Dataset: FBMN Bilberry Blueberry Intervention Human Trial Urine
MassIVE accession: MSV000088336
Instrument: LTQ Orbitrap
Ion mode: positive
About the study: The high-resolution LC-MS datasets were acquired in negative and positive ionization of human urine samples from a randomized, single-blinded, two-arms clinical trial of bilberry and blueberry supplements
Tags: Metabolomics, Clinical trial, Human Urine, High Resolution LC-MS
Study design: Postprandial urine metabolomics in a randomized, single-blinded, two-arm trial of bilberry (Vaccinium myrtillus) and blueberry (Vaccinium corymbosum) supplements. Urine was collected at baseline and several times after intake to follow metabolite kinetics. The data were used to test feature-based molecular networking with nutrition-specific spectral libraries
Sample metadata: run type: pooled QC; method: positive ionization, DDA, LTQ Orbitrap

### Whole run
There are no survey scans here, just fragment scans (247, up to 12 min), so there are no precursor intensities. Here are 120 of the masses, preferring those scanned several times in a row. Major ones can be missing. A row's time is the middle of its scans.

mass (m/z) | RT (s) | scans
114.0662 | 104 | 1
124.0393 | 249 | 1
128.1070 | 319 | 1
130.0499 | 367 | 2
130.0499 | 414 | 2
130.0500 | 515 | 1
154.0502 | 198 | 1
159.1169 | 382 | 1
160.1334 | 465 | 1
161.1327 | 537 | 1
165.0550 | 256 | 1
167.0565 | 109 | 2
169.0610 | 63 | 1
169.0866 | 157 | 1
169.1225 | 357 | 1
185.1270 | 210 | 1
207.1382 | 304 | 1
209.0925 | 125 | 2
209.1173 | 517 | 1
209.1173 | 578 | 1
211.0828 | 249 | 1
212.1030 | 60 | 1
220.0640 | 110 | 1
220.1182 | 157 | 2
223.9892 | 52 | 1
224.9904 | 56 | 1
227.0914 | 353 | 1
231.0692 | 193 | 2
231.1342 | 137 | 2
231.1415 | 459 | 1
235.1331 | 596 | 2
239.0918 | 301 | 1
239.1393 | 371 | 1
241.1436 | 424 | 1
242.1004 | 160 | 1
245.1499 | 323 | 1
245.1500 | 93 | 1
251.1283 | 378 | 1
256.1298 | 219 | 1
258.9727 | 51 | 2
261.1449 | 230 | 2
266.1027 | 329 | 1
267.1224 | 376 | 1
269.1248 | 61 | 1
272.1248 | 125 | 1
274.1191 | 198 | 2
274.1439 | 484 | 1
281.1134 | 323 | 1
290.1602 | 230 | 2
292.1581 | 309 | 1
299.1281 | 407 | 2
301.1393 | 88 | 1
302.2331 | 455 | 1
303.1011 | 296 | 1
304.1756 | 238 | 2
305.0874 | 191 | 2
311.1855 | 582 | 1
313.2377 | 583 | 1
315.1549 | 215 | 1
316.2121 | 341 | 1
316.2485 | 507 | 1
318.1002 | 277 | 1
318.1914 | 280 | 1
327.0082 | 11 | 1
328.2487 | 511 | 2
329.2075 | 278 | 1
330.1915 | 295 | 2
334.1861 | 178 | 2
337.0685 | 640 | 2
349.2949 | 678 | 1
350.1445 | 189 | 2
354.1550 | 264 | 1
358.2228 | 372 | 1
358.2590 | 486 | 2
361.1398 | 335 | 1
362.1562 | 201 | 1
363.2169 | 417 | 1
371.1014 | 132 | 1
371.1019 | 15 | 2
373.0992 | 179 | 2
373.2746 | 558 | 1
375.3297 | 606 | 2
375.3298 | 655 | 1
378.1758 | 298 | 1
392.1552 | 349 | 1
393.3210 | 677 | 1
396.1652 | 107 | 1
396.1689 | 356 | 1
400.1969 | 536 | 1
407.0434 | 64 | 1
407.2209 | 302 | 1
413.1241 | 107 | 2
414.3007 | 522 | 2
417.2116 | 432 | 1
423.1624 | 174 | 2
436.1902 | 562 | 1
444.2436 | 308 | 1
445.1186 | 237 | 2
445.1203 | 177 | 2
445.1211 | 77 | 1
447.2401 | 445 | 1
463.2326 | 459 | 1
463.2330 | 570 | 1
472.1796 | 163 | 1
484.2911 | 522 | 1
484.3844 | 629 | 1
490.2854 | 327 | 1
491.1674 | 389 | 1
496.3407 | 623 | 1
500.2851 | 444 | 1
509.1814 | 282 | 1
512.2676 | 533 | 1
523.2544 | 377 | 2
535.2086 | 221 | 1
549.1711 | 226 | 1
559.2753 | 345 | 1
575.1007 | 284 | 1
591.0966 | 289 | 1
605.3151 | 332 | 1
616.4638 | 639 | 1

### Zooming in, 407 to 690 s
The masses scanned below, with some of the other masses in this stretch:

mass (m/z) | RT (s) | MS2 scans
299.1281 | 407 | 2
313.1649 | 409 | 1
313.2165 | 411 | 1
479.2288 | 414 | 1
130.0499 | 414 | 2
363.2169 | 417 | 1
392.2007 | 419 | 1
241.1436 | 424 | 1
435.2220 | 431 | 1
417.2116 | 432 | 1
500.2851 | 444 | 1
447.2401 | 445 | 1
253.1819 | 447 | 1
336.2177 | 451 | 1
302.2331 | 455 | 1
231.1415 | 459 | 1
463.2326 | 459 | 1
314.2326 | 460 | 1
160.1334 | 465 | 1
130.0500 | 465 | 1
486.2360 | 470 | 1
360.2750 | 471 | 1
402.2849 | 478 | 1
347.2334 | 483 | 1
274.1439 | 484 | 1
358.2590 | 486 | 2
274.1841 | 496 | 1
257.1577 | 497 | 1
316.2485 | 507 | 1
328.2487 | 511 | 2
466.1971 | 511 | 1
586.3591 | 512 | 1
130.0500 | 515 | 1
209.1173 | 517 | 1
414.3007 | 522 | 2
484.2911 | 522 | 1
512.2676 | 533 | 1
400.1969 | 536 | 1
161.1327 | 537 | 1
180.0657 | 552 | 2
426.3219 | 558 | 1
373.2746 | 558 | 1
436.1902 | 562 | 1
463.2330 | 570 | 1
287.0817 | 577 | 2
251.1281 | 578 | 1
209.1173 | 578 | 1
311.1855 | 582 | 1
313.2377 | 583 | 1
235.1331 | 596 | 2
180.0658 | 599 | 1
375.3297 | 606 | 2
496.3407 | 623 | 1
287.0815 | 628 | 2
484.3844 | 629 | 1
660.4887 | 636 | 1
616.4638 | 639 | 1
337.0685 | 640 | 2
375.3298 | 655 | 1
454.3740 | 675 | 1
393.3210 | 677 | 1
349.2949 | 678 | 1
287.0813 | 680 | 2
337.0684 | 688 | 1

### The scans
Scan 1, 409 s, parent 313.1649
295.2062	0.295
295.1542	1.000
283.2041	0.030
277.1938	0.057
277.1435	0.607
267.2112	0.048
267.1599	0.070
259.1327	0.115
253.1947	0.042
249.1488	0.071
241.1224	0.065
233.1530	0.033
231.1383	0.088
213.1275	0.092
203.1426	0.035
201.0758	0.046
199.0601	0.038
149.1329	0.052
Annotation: C16H25O6+; most likely C16H24O6 as [M+H]+. No structure assigned.
Peak assignments:
149.1329 = C11H17+
201.0758 = C9H13O5+
213.1275 = C15H17O+
231.1383 = C15H19O2+
241.1224 = C16H17O2+
249.1488 = C15H21O3+ (loss of CH2O2 + H2O)
259.1327 = C16H19O3+ (loss of 3 H2O)
277.1435 = C16H21O4+ (loss of 2 H2O)
295.1542 = C16H23O5+ (loss of H2O)

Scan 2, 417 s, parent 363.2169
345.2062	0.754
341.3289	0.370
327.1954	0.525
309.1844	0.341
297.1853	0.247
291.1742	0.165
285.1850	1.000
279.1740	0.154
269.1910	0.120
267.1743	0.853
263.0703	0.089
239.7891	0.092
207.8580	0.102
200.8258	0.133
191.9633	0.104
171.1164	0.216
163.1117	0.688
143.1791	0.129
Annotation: C21H31O5+; most likely C21H30O5 as [M+H]+. No structure assigned. Class: Steroids and steroid derivatives.
Peak assignments:
143.1791 = C10H23+
163.1117 = C11H15O+
171.1164 = C13H15+
267.1743 = C19H23O+
279.1740 = C20H23O+
285.1850 = C19H25O2+ (loss of C2H6O3)
291.1742 = C21H23O+
297.1853 = C20H25O2+
309.1844 = C21H25O2+ (loss of 3 H2O)
327.1954 = C21H27O3+ (loss of 2 H2O)
345.2062 = C21H29O4+ (loss of H2O)
Chance of each structure for C21H30O5 [M+H]+:
CC12CCC(=O)C=C1CCC1C2C(=O)CC2(C)C1CCC2(O)C(O)CO, p=0.18
CC12CCC(=O)C=C1CCC1C2C(O)CC23COC(O)(CO)C2CCC13, p=0.08
CC12CCC(=O)C=C1CCC1C2C(O)CC2(C)C1CCC21OC1(O)CO, p=0.06
CC12CCC(=O)C=C1CCC1C2C(=O)CC2(C)C(C(O)CO)CCC12O, p=0.05
none of these, p=0.63

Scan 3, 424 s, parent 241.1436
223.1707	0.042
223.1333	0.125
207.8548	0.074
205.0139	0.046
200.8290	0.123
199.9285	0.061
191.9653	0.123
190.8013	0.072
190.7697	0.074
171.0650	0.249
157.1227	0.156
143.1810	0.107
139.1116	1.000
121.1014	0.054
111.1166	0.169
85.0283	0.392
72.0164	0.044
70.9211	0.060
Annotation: Best ion formula, uncertain: C13H21O4+. This scan alone may not settle the call.
Peak assignments:
85.0283 = C4H5O2+
111.1166 = C8H15+
121.1014 = C9H13+
139.1116 = C9H15O+
157.1227 = C9H17O2+ (loss of C4H4O2)
171.0650 = C8H11O4+ (loss of C5H10)
223.1333 = C13H19O3+ (loss of H2O)

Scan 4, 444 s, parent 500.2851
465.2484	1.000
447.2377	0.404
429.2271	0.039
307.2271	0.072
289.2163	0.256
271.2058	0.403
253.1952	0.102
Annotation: C25H42NO9+; most likely C25H38O9 as [M+NH4]+. No structure assigned. Class: Steroids and steroid derivatives.
Peak assignments:
253.1952 = C19H25+
271.2058 = C19H27O+
289.2163 = C19H29O2+
307.2271 = C19H31O3+
447.2377 = C25H35O7+ (loss of 2 H2O + NH3)
465.2484 = C25H37O8+ (loss of H2O + NH3)
Chance of each structure for C25H38O9 [M+NH4]+:
11-beta-hydroxyandrosterone-3-glucuronide, CC12CC(O)C3C(CCC4CC(OC5OC(C(=O)O)C(O)C(O)C5O)CCC43C)C1CCC2=O, p=0.29
CC12CC(O)C3C(CCC4CC(OC(=O)C(O)C(O)C(O)C(O)C=O)CCC43C)C1CCC2=O, p=0.05
none of these, p=0.66

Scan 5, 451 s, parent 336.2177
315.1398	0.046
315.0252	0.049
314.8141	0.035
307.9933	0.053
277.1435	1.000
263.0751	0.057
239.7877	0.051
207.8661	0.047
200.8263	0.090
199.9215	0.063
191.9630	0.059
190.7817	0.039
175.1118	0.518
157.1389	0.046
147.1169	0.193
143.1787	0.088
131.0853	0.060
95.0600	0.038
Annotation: Best ion formula, uncertain: C19H30NO4+. This scan alone may not settle the call.
Peak assignments:
131.0853 = C10H11+
143.1787 = C10H23+
147.1169 = C11H15+
175.1118 = C12H15O+
277.1435 = C16H21O4+ (loss of C3H9N)

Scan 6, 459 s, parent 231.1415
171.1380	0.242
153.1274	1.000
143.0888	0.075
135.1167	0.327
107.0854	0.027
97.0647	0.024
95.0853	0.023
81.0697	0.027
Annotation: Ion formula C12H23O2S+; adduct and structure open.
Peak assignments:
135.1167 = C10H15+
143.0888 = C8H15S+ (loss of C4H8O2)
153.1274 = C10H17O+ (loss of C2H6OS)
171.1380 = C10H19O2+ (loss of C2H4S)

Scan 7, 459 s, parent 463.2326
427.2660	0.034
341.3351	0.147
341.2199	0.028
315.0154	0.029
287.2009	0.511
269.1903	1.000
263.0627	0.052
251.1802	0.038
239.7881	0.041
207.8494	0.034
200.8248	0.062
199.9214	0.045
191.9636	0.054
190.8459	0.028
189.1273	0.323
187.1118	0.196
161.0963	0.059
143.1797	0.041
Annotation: Ion formula C25H35O8+; adduct and structure open.
Peak assignments:
143.1797 = C10H23+
161.0963 = C11H13O+
187.1118 = C13H15O+
189.1273 = C13H17O+
269.1903 = C19H25O+
287.2009 = C19H27O2+
Chance of each structure for C25H34O8 [M+H]+:
6-dehydrotestosterone 17-glucosiduronic acid, CC12CCC(=O)C=C1C=CC1C2CCC2(C)C(OC3OC(C(=O)O)C(O)C(O)C3O)CCC12, p=0.15
CC12CCC3C(CC=C4C=C(OC5OC(C(=O)O)C(O)C(O)C5O)CCC43C)C1CCC2=O, p=0.07
none of these, p=0.78

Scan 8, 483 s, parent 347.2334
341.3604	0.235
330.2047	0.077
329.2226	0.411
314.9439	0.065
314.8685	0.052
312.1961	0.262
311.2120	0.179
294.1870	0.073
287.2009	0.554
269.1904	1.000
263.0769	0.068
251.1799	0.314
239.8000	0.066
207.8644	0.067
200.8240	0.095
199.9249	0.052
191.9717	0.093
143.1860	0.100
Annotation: C20H31N2O3+; most likely C20H30N2O3 as [M+H]+. No structure assigned.

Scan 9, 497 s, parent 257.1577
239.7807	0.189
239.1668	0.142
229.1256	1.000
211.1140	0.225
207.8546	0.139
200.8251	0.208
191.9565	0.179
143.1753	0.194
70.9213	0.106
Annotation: Neutral losses: C2H4 to 229.1256. Tentative formulas, best first: C14H25O2S+, score 0.11. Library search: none.

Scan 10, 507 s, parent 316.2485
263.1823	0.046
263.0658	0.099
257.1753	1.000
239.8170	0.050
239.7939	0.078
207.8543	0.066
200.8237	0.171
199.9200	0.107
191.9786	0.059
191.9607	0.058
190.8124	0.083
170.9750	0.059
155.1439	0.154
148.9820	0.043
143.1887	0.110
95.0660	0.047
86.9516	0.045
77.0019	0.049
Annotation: Best ion formula, uncertain: C17H34NO4+.

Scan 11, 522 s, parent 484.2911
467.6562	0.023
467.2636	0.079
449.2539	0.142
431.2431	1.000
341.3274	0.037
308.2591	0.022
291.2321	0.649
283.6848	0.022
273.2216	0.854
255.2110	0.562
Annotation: [M+NH4]+ of C25H38O8; a weak lead is Androsterone glucuronide, CC12CCC3C(CCC4CC(OC5OC(C(=O)O)C(O)C(O)C5O)CCC43C)C1CCC2=O or something close to it. Class: Steroids and steroid derivatives.
Peak assignments:
255.2110 = C19H27+
273.2216 = C19H29O+
291.2321 = C19H31O2+
431.2431 = C25H35O6+ (loss of 2 H2O + NH3)
449.2539 = C25H37O7+ (loss of H2O + NH3)
467.2636 = C25H39O8+ (loss of NH3)

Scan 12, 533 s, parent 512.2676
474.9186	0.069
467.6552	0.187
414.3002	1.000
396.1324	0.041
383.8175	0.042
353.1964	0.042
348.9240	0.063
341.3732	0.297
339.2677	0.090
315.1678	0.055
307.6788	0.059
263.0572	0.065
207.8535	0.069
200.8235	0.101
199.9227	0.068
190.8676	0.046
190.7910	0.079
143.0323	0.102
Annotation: Best ion formula, uncertain: C26H42NO7S+.
Peak assignments:
263.0572 = C10H15O6S+
339.2677 = C24H35O+
353.1964 = C19H29O6+
414.3002 = C26H40NO3+ (loss of H2O4S)

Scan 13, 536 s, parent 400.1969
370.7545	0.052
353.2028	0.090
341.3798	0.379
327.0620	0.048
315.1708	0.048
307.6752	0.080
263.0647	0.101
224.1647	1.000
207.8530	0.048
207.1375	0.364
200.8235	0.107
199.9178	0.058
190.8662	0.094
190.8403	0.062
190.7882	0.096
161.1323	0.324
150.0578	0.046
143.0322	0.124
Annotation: Best ion formula, uncertain: C19H30NO8+. Class: Organooxygen compounds. This scan alone may not settle the call.
Peak assignments:
161.1323 = C12H17+
207.1375 = C13H19O2+
224.1647 = C13H22NO2+

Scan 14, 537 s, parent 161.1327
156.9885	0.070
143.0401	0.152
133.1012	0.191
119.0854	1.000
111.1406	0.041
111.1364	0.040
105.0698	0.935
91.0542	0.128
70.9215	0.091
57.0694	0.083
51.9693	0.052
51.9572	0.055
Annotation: Ion formula C12H17+; adduct and structure open. Class: Benzene and substituted derivatives.
Peak assignments:
57.0694 = C4H9+
91.0542 = C7H7+ (loss of C5H10)
105.0698 = C8H9+ (loss of C4H8)
119.0854 = C9H11+ (loss of C3H6)
133.1012 = C10H13+ (loss of C2H4)
Chance of each structure:
1-[4-(2-methylpropyl)phenyl]ethan-1-ol, CC(C)Cc1ccc(C(C)O)cc1 as [M+H-H2O]+, p=0.37
1-ethenyl-4-(2-methylpropyl)benzene, C=Cc1ccc(CC(C)C)cc1 as [M+H]+, p=0.03
none of these, p=0.60

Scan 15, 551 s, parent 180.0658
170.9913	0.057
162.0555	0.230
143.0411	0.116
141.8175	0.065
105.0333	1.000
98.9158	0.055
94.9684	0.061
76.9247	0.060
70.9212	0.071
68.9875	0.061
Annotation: C9H10NO3+; most likely C9H9NO3 as [M+H]+. No structure assigned. This scan alone may not settle the call.
Peak assignments:
105.0333 = C7H5O+ (loss of C2H5NO2)
162.0555 = C9H8NO2+ (loss of H2O)
Chance of each structure for C9H9NO3 [M+H]+:
Hippuric acid, O=C(O)CNC(=O)c1ccccc1, p=0.26
none of these, p=0.74

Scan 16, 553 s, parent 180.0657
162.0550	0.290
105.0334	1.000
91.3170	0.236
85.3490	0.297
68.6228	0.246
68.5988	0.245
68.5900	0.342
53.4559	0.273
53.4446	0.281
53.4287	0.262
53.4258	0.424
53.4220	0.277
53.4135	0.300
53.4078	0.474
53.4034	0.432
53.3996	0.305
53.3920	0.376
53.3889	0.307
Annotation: C9H10NO3+; most likely C9H9NO3 as [M+H]+. No structure assigned. Much of the strong signal is not assigned to this ion.

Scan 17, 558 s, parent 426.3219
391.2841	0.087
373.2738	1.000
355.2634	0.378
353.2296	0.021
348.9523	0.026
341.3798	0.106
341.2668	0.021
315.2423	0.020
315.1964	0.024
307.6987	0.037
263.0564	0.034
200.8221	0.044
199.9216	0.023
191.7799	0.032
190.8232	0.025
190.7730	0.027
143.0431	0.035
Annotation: C24H44NO5+; most likely C24H40O5 as [M+NH4]+. No structure assigned. Class: Steroids and steroid derivatives.
Peak assignments:
355.2634 = C24H35O2+
373.2738 = C24H37O3+ (loss of 2 H2O + NH3)
391.2841 = C24H39O4+ (loss of H2O + NH3)
Chance of each structure for C24H40O5 [M+NH4]+:
Muricholic acid, CC(CCC(=O)O)C1CCC2C3C(O)C(O)C4CC(O)CCC4(C)C3CCC12C, p=0.24
cholic acid, CC(CCC(=O)O)C1CCC2C3C(O)CC4CC(O)CCC4(C)C3CC(O)C12C, p=0.07
1,3,12-Trihydroxycholan-24-oic acid, CC(CCC(=O)O)C1CCC2C3CCC4CC(O)CC(O)C4(C)C3CC(O)C12C, p=0.06
none of these, p=0.63

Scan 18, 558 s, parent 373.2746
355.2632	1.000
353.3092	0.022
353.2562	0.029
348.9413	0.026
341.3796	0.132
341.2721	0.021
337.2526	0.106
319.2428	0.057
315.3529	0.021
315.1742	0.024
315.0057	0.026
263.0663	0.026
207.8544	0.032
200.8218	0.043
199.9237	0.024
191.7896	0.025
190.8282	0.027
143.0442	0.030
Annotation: Elutes with scan 17, and together they fit one molecule, C24H40O5, as [M+NH4]+ there and [M+H-2H2O]+ here. The ion is then C24H37O3+.
Peak assignments:
337.2526 = C24H33O+ (loss of 2 H2O)
355.2632 = C24H35O2+ (loss of H2O)
Chance of each structure for C24H40O5 [M+H-2H2O]+:
Muricholic acid, CC(CCC(=O)O)C1CCC2C3C(O)C(O)C4CC(O)CCC4(C)C3CCC12C, p=0.24
cholic acid, CC(CCC(=O)O)C1CCC2C3C(O)CC4CC(O)CCC4(C)C3CC(O)C12C, p=0.03
none of these, p=0.73

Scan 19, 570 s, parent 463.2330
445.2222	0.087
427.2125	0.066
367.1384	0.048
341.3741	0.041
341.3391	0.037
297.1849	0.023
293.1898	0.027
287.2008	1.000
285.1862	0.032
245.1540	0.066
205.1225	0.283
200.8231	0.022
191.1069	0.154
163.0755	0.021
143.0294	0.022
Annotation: Ion formula C25H35O8+; adduct and structure open.
Peak assignments:
191.1069 = C12H15O2+
205.1225 = C13H17O2+
287.2008 = C19H27O2+
367.1384 = C18H23O8+ (loss of C7H12)
445.2222 = C25H33O7+ (loss of H2O)

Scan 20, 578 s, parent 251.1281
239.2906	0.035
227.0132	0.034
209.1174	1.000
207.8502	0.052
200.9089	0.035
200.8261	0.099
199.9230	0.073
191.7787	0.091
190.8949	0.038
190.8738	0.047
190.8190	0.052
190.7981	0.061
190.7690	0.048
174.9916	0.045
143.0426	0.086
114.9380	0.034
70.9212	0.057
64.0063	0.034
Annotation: Best ion formula, uncertain: C14H19O4+. This scan alone may not settle the call.
Peak assignments:
209.1174 = C12H17O3+ (loss of C2H2O)

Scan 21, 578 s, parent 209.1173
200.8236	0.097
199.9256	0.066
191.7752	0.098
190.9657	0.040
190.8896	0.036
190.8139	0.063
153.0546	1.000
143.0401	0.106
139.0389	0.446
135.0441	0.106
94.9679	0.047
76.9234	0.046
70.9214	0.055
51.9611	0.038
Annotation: Ion formula C12H17O3+; adduct and structure open. This scan alone may not settle the call.
Peak assignments:
135.0441 = C8H7O2+ (loss of C4H10O)
139.0389 = C7H7O3+ (loss of C5H10)
153.0546 = C8H9O3+ (loss of C4H8)

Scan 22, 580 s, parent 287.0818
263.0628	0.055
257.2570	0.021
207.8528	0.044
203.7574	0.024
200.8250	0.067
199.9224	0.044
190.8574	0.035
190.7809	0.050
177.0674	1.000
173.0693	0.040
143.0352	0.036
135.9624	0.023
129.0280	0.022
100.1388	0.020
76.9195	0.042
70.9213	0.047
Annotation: Best ion formula, uncertain: C9H21O6P2+. This scan alone may not settle the call.
Peak assignments:
177.0674 = C7H14O3P+
Chance of each structure for C9H20O6P2 [M+H]+:
CCC1(COP(C)(=O)OC)COP(C)(=O)OC1, p=0.20
none of these, p=0.80

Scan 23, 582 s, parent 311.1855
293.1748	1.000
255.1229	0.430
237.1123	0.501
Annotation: C17H27O5+; most likely C17H26O5 as [M+H]+. No structure assigned.
Peak assignments:
237.1123 = C13H17O4+ (loss of C4H10O)
255.1229 = C13H19O5+ (loss of C4H8)
293.1748 = C17H25O4+ (loss of H2O)

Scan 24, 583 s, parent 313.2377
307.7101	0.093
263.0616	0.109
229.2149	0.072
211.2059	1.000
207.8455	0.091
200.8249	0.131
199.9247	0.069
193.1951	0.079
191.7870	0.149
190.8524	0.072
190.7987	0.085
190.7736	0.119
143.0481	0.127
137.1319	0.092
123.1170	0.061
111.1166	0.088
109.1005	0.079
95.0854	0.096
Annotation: Best ion formula, uncertain: C18H33O4+.
Peak assignments:
95.0854 = C7H11+
109.1005 = C8H13+
111.1166 = C8H15+
123.1170 = C9H15+
137.1319 = C10H17+
193.1951 = C14H25+
211.2059 = C14H27O+
229.2149 = C14H29O2+ (loss of C4H4O2)

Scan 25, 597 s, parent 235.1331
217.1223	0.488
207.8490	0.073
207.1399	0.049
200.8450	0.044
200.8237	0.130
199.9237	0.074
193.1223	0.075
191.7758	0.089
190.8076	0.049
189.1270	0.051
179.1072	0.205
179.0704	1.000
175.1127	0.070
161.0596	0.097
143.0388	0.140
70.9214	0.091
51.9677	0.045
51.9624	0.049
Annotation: Ion formula C14H19O3+; adduct and structure open. This scan alone may not settle the call.
Peak assignments:
161.0596 = C10H9O2+ (loss of C4H10O)
179.0704 = C10H11O3+ (loss of C4H8)
179.1072 = C11H15O2+ (loss of C3H4O)
189.1270 = C13H17O+ (loss of CH2O2)
193.1223 = C12H17O2+ (loss of C2H2O)
217.1223 = C14H17O2+ (loss of H2O)
Chance of each structure for C14H18O3 [M+H]+:
Dihydroencecalin, COc1cc2c(cc1C(C)=O)CCC(C)(C)O2, p=0.07
CC1(C)CCc2cc3c(cc2O1)OCCC3O, p=0.04
CC(C)=CC1C=C(C)C(C)C2C(=O)OC(=O)C12, p=0.03
none of these, p=0.86

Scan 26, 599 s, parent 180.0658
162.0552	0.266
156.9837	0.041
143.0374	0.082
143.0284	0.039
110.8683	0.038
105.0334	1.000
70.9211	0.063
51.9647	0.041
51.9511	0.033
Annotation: Tentatively Hippuric acid, O=C(O)CNC(=O)c1ccccc1 (C9H9NO3, [M+H]+). This scan alone may not settle the call.
Peak assignments:
105.0334 = C7H5O+ (loss of C2H5NO2)
162.0552 = C9H8NO2+ (loss of H2O)
Chance of each structure for C9H9NO3 [M+H]+:
Hippuric acid, O=C(O)CNC(=O)c1ccccc1, p=0.70
none of these, p=0.30

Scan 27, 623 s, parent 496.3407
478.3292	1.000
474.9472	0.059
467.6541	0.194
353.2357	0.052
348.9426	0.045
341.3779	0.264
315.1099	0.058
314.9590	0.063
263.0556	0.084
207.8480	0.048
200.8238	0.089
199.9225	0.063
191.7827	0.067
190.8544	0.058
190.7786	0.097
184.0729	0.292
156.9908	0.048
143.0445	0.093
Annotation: Best ion formula, uncertain: C24H51NO7P+.
Peak assignments:
184.0729 = C5H15NO4P+
341.3779 = C23H49O+
478.3292 = C24H49NO6P+ (loss of H2O)

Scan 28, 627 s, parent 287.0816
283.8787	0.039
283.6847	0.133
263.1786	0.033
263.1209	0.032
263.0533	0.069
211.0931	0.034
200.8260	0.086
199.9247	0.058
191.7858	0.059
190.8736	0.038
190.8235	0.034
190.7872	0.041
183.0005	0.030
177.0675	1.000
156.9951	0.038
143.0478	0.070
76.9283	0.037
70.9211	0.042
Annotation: Best ion formula, uncertain: C9H21O6P2+. This scan alone may not settle the call.
Peak assignments:
177.0675 = C7H14O3P+
Chance of each structure for C9H20O6P2 [M+H]+:
CCC1(COP(C)(=O)OC)COP(C)(=O)OC1, p=0.24
none of these, p=0.76

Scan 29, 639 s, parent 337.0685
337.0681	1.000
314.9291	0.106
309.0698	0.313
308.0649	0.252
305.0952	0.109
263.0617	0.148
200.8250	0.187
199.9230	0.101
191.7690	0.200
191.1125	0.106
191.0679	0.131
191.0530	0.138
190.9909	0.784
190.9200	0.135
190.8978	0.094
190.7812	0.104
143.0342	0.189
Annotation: Best ion formula, uncertain: C17H14NaO6+. This scan alone may not settle the call.

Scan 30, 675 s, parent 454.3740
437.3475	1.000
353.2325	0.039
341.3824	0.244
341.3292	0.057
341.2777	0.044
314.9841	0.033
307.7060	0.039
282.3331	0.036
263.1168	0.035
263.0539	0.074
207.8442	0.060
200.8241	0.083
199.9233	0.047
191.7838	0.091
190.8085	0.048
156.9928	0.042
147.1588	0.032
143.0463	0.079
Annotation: Neutral losses: NH3 to 437.3475. No formula scored well. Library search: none.

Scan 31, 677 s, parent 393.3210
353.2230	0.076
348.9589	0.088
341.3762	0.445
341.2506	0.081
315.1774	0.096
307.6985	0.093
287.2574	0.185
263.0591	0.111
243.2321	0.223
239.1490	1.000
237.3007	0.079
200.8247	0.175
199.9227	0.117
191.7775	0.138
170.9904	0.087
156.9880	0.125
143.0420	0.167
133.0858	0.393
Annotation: C21H45O6+; most likely C21H44O6 as [M+H]+. No structure assigned.
Peak assignments:
239.1490 = C10H23O6+
243.2321 = C15H31O2+
287.2574 = C17H35O3+
Chance of each structure for C21H44O6 [M+H]+:
2-[2-[2-[2-(2-undecoxyethoxy)ethoxy]ethoxy]ethoxy]ethanol, CCCCCCCCCCCOCCOCCOCCOCCOCCO, p=0.20
CCCC(CCCCC(C)C)OCCOCCOCCOCCOCCO, p=0.06
CCCCCCCC(C)CCOCCOCCOCCOCCOCCO, p=0.05
CCCCCCCCCC(C)OCCOCCOCCOCCOCCO, p=0.04
CCCCCCCCC(CC)OCCOCCOCCOCCOCCO, p=0.04
none of these, p=0.61

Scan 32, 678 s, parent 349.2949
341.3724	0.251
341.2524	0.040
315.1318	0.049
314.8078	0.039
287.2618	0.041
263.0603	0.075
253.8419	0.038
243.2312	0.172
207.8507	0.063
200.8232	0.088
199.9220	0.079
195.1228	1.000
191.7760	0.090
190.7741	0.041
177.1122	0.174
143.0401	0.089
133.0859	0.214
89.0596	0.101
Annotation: C19H41O5+; most likely C19H40O5 as [M+H]+. No structure assigned. Class: Organooxygen compounds.
Peak assignments:
195.1228 = C8H19O5+
243.2312 = C15H31O2+
Chance of each structure for C19H40O5 [M+H]+:
2-[2-[2-(2-undecoxyethoxy)ethoxy]ethoxy]ethanol, CCCCCCCCCCCOCCOCCOCCOCCO, p=0.38
2-[2-[2-(2-undecan-5-yloxyethoxy)ethoxy]ethoxy]ethanol, CCCCCCC(CCCC)OCCOCCOCCOCCO, p=0.04
none of these, p=0.58

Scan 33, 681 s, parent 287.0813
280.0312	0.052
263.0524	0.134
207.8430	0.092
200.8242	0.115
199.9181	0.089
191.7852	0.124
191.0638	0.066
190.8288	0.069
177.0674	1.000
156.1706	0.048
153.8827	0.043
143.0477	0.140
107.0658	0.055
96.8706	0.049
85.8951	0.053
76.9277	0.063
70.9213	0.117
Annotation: Tentatively CCC1(COP(C)(=O)OC)COP(C)(=O)OC1 (C9H20O6P2, [M+H]+). This scan alone may not settle the call.
Peak assignments:
177.0674 = C7H14O3P+
Chance of each structure for C9H20O6P2 [M+H]+:
CCC1(COP(C)(=O)OC)COP(C)(=O)OC1, p=0.66
none of these, p=0.34

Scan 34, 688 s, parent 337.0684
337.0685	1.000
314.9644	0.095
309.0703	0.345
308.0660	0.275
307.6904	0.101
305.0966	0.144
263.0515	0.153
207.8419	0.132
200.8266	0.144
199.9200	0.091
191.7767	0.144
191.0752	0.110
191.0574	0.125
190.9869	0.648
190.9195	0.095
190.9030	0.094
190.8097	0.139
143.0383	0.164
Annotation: Best ion formula, uncertain: C23H13OS+. This scan alone may not settle the call.

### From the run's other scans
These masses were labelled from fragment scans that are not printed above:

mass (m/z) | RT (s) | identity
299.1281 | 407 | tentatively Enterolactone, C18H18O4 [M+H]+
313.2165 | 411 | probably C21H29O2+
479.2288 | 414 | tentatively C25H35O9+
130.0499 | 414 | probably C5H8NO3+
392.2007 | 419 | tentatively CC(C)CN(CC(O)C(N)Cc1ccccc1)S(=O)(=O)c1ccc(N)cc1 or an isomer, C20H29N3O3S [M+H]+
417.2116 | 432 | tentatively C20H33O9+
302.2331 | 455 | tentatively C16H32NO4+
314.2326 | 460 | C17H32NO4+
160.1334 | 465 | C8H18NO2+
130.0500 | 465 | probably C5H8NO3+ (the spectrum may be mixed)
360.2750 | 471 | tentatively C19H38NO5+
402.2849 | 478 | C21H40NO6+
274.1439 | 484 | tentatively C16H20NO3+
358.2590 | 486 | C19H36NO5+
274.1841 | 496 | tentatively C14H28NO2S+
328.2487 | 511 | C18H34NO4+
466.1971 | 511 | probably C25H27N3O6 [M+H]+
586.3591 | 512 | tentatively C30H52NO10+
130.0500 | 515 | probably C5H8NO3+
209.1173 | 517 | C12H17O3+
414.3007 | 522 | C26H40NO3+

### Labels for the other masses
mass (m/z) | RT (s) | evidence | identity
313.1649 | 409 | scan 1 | probably C16H24O6 [M+H]+
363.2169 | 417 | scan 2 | probably C21H30O5 [M+H]+
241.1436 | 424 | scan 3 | tentatively C13H21O4+
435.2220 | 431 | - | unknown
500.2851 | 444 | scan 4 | probably C25H38O9 [M+NH4]+
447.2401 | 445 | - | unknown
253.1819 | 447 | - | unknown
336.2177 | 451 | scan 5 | tentatively C19H30NO4+
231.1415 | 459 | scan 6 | C12H23O2S+
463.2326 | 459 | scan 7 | C25H35O8+
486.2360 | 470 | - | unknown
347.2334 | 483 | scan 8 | probably C20H30N2O3 [M+H]+
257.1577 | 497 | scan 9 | unknown
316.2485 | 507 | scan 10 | tentatively C17H34NO4+
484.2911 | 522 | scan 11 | tentatively Androsterone glucuronide or an isomer, C25H38O8 [M+NH4]+
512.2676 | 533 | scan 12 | tentatively C26H42NO7S+
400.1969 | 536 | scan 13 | tentatively C19H30NO8+
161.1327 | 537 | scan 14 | C12H17+
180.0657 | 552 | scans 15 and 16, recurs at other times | probably C9H9NO3 [M+H]+ (perhaps background, or a peak's tail)
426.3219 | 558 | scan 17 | probably C24H40O5 [M+NH4]+
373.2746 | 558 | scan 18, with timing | probably [M+H-2H2O]+ of the molecule that gives 426.3219 (C24H40O5)
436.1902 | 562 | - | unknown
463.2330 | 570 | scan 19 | C25H35O8+
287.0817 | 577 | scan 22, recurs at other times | tentatively C9H21O6P2+ (perhaps background, or a peak's tail)
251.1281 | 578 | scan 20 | tentatively C14H19O4+
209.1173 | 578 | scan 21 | probably C12H17O3+
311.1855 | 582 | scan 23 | probably C17H26O5 [M+H]+
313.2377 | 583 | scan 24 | tentatively C18H33O4+
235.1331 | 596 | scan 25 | probably C14H19O3+
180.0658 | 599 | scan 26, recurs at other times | tentatively Hippuric acid, C9H9NO3 [M+H]+ (perhaps background, or a peak's tail)
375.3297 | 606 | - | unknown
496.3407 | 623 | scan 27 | tentatively C24H51NO7P+
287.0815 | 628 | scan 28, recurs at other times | tentatively C9H21O6P2+ (perhaps background, or a peak's tail)
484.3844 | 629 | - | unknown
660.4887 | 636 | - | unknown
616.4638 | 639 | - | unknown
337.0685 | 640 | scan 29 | tentatively C17H14NaO6+
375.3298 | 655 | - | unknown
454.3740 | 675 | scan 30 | unknown
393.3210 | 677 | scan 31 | probably C21H44O6 [M+H]+
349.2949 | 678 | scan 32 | probably C19H40O5 [M+H]+
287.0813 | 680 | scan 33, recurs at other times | tentatively CCC1(COP(C)(=O)OC)COP(C)(=O)OC1, C9H20O6P2 [M+H]+, usually a lab contaminant (perhaps background, or a peak's tail)
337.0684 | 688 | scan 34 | tentatively C23H13OS+

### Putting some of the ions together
- At 558 s, 2 masses probably come from one molecule, C24H40O5: 426.3219 [M+NH4]+ and 373.2746 [M+H-2H2O]+.